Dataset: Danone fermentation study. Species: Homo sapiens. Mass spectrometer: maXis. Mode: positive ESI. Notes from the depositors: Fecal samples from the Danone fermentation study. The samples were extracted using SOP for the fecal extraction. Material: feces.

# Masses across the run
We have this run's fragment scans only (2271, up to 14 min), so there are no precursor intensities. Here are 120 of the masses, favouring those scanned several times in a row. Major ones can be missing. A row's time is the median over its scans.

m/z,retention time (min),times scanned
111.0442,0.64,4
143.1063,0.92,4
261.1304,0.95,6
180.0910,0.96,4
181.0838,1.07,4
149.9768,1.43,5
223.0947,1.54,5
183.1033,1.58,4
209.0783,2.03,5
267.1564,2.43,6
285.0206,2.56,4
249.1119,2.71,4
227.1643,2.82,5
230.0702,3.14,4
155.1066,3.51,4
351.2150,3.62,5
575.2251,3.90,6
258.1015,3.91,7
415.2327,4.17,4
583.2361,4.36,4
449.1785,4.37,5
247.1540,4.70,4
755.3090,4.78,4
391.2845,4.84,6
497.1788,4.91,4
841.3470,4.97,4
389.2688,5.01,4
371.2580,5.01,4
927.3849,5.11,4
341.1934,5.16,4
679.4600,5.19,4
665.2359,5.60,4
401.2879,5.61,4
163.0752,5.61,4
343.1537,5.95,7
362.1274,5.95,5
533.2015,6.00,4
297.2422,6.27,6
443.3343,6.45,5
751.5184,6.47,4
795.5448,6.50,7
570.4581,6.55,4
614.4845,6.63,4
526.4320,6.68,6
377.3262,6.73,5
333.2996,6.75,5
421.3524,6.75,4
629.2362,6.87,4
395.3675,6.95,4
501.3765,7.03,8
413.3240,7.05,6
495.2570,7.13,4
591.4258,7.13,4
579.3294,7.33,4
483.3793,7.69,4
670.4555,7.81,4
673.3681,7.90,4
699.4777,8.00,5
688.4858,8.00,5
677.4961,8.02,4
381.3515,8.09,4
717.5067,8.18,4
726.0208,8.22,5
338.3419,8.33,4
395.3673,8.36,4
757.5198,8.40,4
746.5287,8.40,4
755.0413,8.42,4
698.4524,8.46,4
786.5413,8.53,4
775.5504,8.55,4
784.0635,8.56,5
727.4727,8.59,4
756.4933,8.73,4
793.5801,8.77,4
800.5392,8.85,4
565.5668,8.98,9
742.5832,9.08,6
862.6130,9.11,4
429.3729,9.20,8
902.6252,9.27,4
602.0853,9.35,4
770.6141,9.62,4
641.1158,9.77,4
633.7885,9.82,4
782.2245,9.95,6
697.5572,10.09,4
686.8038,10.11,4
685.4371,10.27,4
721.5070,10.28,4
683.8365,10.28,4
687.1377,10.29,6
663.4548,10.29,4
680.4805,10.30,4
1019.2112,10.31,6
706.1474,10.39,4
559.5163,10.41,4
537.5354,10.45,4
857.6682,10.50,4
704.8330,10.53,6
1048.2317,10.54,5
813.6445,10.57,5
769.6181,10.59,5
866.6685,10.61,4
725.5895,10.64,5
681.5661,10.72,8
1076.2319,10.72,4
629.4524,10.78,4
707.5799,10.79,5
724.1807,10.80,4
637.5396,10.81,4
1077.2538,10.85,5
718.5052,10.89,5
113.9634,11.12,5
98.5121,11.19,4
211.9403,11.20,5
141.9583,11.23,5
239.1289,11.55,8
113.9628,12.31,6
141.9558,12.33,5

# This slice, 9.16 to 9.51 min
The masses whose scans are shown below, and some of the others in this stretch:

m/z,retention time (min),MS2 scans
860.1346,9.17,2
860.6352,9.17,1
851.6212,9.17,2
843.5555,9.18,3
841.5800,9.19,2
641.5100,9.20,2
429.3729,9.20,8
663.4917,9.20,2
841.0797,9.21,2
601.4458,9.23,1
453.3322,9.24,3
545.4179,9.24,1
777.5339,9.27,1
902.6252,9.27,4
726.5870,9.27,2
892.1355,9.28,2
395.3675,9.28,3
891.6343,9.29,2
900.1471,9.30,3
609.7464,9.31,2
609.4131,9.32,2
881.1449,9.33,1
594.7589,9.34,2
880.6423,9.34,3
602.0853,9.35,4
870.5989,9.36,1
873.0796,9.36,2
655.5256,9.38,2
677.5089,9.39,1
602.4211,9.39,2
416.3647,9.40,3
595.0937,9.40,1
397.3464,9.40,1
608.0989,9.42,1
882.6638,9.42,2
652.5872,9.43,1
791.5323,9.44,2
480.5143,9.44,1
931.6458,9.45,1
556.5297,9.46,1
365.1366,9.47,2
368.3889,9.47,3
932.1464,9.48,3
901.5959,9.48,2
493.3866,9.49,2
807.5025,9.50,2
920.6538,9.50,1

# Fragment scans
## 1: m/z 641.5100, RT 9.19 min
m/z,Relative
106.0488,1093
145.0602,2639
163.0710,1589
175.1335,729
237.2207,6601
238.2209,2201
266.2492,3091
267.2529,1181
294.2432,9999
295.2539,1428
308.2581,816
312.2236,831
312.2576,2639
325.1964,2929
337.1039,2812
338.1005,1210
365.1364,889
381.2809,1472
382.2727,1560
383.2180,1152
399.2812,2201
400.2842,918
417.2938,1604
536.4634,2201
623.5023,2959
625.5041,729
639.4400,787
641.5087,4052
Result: Ion C36H69N2O7+, likely [M+H]+ of C36H68N2O7; structure open. Estimated probability 0.95.
Possible structures for C36H68N2O7 [M+H]+ (probability):
- Topostin D (D640), CCCCCCCCCCCCCC(CC(=O)NCC(=O)NC(CO)C(=O)O)OC(=O)CCCCCCCCCCCC(C)C (0.14)
- CC(C)CCCCCCCCCCCC(=O)OC(CCCCCCCCCCC(C)C)CC(=O)NCC(=O)NC(CO)C(=O)O (0.14)
- NAGlySer 15:0/16:0, CCCCCCCCCCCCCCC(=O)OC(CCCCCCCC)CCCCCCC(=O)NCC(=O)NC(CO)C(=O)O (0.04)
- none of these (0.68)
Fragment ions:
- m/z 641.5087 precursor
- m/z 417.2938 C21H41N2O6+
- m/z 382.2727 C22H38O5+•
- m/z 308.2581 C19H34NO2+
- m/z 294.2432 C18H32NO2+
- m/z 237.2207 C16H29O+
- m/z 175.1335 C9H19O3+
- m/z 163.0710 C5H11N2O4+
- m/z 145.0602 C5H9N2O3+
- m/z 106.0488 C3H8NO3+

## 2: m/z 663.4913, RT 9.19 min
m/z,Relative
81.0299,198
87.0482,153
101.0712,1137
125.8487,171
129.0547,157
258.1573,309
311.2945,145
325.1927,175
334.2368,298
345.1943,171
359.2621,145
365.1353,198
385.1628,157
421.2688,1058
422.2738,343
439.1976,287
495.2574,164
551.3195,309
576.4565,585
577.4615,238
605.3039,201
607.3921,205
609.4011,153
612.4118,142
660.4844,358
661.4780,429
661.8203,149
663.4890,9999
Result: Comes out with scan 1, and together they fit one molecule, C36H68N2O7, as [M+H]+ there and [M+Na]+ here. So this ion is probably C36H68N2NaO7+.
Possible structures for C36H68N2O7 [M+Na]+ (probability):
- CC(C)CCCCCCCCCCCC(=O)OC(CCCCCCCCCCC(C)C)CC(=O)NCC(=O)NC(CO)C(=O)O (0.28)
- Topostin D (D640), CCCCCCCCCCCCCC(CC(=O)NCC(=O)NC(CO)C(=O)O)OC(=O)CCCCCCCCCCCC(C)C (0.10)
- NAGlySer 15:0/16:0, CCCCCCCCCCCCCCC(=O)OC(CCCCCCCC)CCCCCCC(=O)NCC(=O)NC(CO)C(=O)O (0.03)
- none of these (0.59)
Fragment ions:
- m/z 663.4890 precursor
- m/z 576.4565 C33H63NNaO5+ (loss of C3H5NO2)
- m/z 421.2688 C21H38N2NaO5+
- m/z 359.2621 C26H33N+•
- m/z 334.2368 C20H32NO3+
- m/z 311.2945 C20H39O2+
- m/z 129.0547 C6H9O3+
- m/z 101.0712 C4H9N2O+

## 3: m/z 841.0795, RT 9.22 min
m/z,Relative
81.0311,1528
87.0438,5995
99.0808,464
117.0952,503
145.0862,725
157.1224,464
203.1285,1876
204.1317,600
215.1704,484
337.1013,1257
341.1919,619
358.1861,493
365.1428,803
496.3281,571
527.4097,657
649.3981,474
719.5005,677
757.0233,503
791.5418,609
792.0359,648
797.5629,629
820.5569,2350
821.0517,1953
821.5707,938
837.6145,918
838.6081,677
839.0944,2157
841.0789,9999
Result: By mass alone: 157.1224 C9H17O2+, 145.0862 C7H13O3+, 99.0808 C6H11O+, 87.0438 C4H7O2+.

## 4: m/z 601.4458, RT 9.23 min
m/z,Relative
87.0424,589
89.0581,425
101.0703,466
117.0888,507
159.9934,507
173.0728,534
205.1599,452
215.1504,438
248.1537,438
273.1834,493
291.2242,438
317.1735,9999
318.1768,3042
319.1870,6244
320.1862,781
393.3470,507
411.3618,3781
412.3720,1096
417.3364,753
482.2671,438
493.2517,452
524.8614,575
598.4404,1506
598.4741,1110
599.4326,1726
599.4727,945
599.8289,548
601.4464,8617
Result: Tentative composition C37H61O6+. This scan alone may not settle the call.

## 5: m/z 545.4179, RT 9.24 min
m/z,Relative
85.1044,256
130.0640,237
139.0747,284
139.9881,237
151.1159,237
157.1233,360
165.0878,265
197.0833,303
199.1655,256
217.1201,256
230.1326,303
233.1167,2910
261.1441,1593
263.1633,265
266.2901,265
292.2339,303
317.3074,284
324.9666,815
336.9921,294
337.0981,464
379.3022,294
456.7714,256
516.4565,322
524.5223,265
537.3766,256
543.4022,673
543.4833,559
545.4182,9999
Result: Tentative composition C34H57O5+. This scan alone may not settle the call.

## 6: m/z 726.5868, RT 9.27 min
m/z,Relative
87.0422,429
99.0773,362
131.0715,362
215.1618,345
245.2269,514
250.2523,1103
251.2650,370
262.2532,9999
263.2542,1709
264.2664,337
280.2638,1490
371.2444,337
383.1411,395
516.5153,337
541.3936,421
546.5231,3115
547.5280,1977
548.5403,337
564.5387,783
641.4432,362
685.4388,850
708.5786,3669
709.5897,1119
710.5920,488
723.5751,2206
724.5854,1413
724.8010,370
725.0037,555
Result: A weak lead: HexCer 36:2;O2, C42H79NO8, [M+H]+. Estimated probability 0.63.
Fragment ions:
- m/z 708.5786 C42H78NO7+ (loss of H2O)
- m/z 546.5231 C36H68NO2+ (loss of C6H12O6)
- m/z 280.2638 C18H34NO+
- m/z 262.2532 C18H32N+
- m/z 250.2523 C17H32N+
- m/z 245.2269 C18H29+

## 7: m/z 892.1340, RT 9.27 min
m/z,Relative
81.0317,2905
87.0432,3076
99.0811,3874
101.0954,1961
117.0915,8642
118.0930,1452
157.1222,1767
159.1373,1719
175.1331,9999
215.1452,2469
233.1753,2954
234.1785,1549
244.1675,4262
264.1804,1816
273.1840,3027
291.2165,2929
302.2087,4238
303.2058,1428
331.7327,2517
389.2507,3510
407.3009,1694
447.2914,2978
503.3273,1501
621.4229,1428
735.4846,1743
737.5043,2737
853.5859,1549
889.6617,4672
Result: By mass alone: 157.1222 C9H17O2+, 117.0915 C6H13O2+, 99.0811 C6H11O+, 87.0432 C4H7O2+.

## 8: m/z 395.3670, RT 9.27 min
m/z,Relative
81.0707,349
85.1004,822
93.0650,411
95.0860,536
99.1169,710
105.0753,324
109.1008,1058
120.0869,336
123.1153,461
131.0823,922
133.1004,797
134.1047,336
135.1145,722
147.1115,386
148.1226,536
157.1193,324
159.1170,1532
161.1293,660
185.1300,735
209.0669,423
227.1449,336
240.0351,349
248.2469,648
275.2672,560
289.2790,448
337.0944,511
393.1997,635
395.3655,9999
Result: Tentative composition C29H47+.

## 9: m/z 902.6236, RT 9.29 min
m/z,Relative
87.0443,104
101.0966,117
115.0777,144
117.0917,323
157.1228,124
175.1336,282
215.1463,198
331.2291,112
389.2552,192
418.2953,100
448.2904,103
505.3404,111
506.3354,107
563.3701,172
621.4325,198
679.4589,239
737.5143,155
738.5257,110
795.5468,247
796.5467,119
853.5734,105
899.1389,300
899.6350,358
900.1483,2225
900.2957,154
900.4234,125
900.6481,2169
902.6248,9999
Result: By mass alone: 157.1228 C9H17O2+, 117.0917 C6H13O2+, 101.0966 C6H13O+.

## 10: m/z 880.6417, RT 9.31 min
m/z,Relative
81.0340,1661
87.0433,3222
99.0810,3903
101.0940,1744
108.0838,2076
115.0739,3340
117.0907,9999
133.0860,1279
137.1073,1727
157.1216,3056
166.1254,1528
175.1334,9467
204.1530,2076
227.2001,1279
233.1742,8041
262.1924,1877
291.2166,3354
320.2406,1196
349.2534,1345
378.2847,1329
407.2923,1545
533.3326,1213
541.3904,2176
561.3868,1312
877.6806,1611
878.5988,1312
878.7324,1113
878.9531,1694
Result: By mass alone: 137.1073 C8H13N2+, 133.0860 C6H13O3+, 99.0810 C6H11O+, 87.0433 C4H7O2+, 81.0340 C5H5O+.

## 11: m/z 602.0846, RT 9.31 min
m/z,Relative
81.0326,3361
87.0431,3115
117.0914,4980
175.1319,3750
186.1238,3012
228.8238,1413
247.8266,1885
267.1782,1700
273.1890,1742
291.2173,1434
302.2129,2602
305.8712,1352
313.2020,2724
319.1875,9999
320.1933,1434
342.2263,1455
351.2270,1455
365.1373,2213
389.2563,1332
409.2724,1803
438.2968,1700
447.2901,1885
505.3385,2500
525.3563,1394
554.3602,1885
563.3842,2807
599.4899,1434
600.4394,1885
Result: By mass alone: 117.0914 C6H13O2+, 87.0431 C4H7O2+.

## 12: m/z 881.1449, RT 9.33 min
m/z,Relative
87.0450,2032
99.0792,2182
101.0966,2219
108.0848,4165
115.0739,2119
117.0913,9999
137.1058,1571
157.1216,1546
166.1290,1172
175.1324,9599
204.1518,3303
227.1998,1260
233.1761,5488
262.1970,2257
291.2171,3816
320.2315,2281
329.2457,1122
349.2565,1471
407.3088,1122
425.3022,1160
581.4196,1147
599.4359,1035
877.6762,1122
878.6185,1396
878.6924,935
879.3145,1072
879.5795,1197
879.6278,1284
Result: By mass alone: 117.0913 C6H13O2+, 101.0966 C6H13O+.

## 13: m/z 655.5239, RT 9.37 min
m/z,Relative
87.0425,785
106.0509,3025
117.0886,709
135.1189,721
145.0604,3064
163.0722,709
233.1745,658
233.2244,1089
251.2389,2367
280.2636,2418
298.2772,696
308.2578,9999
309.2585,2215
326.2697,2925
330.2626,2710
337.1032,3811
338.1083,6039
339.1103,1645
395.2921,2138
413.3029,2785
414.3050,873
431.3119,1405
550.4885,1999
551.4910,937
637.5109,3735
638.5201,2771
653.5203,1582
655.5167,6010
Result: Precursor loses H2O to 637.5109. By mass alone: 145.0604 C5H9N2O3+.

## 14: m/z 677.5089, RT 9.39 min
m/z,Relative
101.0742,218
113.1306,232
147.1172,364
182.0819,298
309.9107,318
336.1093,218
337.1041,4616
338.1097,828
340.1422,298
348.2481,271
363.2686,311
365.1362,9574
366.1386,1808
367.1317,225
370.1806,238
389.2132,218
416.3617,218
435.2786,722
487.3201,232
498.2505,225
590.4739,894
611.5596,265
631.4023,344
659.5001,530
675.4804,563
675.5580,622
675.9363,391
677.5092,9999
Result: Tentative composition C37H70N2NaO7+. This scan alone may not settle the call.

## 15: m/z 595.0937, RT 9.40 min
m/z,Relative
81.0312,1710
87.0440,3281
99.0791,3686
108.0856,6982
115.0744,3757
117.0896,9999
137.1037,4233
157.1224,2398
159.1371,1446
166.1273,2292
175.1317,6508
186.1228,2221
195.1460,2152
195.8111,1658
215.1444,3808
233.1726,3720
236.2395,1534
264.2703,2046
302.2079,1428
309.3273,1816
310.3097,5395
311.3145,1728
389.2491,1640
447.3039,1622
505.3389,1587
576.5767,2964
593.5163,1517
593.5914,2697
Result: By mass alone: 157.1224 C9H17O2+, 87.0440 C4H7O2+.

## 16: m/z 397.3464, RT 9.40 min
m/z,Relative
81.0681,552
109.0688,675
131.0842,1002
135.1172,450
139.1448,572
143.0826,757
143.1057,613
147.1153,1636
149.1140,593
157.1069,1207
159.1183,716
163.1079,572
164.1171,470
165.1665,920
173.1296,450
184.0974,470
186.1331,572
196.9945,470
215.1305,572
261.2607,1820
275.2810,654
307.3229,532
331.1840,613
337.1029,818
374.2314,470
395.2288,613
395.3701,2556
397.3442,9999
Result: Ion formula C28H45O+; adduct and structure open. This scan alone may not settle the call.

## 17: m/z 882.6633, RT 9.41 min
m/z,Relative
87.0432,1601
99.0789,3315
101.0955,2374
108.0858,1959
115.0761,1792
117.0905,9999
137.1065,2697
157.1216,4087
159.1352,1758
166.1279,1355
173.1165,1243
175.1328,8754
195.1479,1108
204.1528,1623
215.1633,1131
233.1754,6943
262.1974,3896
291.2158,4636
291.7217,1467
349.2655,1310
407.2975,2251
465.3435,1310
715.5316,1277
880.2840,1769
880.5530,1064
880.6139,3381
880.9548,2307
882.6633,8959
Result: By mass alone: 137.1065 C8H13N2+, 115.0761 C6H11O2+, 87.0432 C4H7O2+.

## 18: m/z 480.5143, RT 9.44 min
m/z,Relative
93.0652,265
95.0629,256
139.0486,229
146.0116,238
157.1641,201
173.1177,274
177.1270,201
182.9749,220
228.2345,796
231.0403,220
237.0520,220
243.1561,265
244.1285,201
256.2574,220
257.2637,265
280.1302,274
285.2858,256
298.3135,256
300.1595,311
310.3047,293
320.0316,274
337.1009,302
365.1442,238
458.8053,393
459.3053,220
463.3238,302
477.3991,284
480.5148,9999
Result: Tentative composition C32H66NO+. This scan alone may not settle the call.

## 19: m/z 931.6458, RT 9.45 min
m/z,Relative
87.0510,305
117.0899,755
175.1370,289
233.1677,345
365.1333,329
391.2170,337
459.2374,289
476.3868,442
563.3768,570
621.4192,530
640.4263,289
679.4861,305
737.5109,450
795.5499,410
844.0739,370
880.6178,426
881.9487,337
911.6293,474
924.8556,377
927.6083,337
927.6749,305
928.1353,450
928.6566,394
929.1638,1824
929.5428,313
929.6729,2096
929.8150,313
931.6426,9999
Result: Not annotated.

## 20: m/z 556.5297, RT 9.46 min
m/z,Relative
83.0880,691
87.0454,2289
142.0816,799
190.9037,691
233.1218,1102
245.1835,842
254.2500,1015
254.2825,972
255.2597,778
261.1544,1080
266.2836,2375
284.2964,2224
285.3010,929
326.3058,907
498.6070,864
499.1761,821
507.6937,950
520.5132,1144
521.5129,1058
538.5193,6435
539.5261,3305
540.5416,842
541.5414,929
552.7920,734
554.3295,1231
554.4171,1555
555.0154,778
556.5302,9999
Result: Ion C34H70NO4+, likely [M+H]+ of C34H69NO4; structure open.

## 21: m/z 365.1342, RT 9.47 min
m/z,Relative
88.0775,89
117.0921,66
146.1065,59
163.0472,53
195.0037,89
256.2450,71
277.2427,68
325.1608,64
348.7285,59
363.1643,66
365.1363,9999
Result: Tentative composition C20H22NaO5+. This scan alone may not settle the call.

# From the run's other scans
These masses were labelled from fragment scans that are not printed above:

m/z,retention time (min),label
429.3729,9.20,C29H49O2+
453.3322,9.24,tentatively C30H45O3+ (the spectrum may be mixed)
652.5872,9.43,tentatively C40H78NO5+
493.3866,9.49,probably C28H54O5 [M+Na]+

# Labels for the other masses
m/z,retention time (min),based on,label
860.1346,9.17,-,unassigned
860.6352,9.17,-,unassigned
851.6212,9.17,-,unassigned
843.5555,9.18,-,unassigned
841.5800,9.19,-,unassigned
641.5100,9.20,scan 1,probably C36H68N2O7 [M+H]+
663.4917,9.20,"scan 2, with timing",probably [M+Na]+ of the molecule that gives 641.5100 (C36H68N2O7)
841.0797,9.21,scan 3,unassigned
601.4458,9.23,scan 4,tentatively C37H61O6+
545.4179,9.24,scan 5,tentatively C34H57O5+
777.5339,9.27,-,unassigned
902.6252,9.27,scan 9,unassigned
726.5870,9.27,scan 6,"tentatively HexCer 36:2;O2, C42H79NO8 [M+H]+"
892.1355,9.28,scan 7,unassigned
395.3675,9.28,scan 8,tentatively C29H47+
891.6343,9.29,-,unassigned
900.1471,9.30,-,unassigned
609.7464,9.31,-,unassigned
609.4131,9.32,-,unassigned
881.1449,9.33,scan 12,unassigned
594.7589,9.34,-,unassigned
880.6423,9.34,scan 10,unassigned
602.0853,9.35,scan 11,unassigned
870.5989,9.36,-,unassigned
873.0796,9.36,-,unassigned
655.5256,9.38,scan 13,unassigned
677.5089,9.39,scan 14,tentatively C37H70N2NaO7+
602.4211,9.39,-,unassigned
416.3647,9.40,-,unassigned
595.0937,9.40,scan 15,unassigned
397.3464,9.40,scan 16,probably C28H45O+
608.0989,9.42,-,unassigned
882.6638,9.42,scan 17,unassigned
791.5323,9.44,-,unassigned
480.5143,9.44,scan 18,tentatively C32H66NO+
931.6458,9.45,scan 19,unassigned
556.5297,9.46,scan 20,probably C34H69NO4 [M+H]+
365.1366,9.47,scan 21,tentatively C20H22NaO5+
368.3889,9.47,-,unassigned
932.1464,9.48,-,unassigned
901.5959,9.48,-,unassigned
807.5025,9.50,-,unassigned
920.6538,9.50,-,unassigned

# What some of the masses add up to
- At 9.20 min, 2 masses probably come from one molecule, C36H68N2O7: 641.5100 [M+H]+ and 663.4917 [M+Na]+.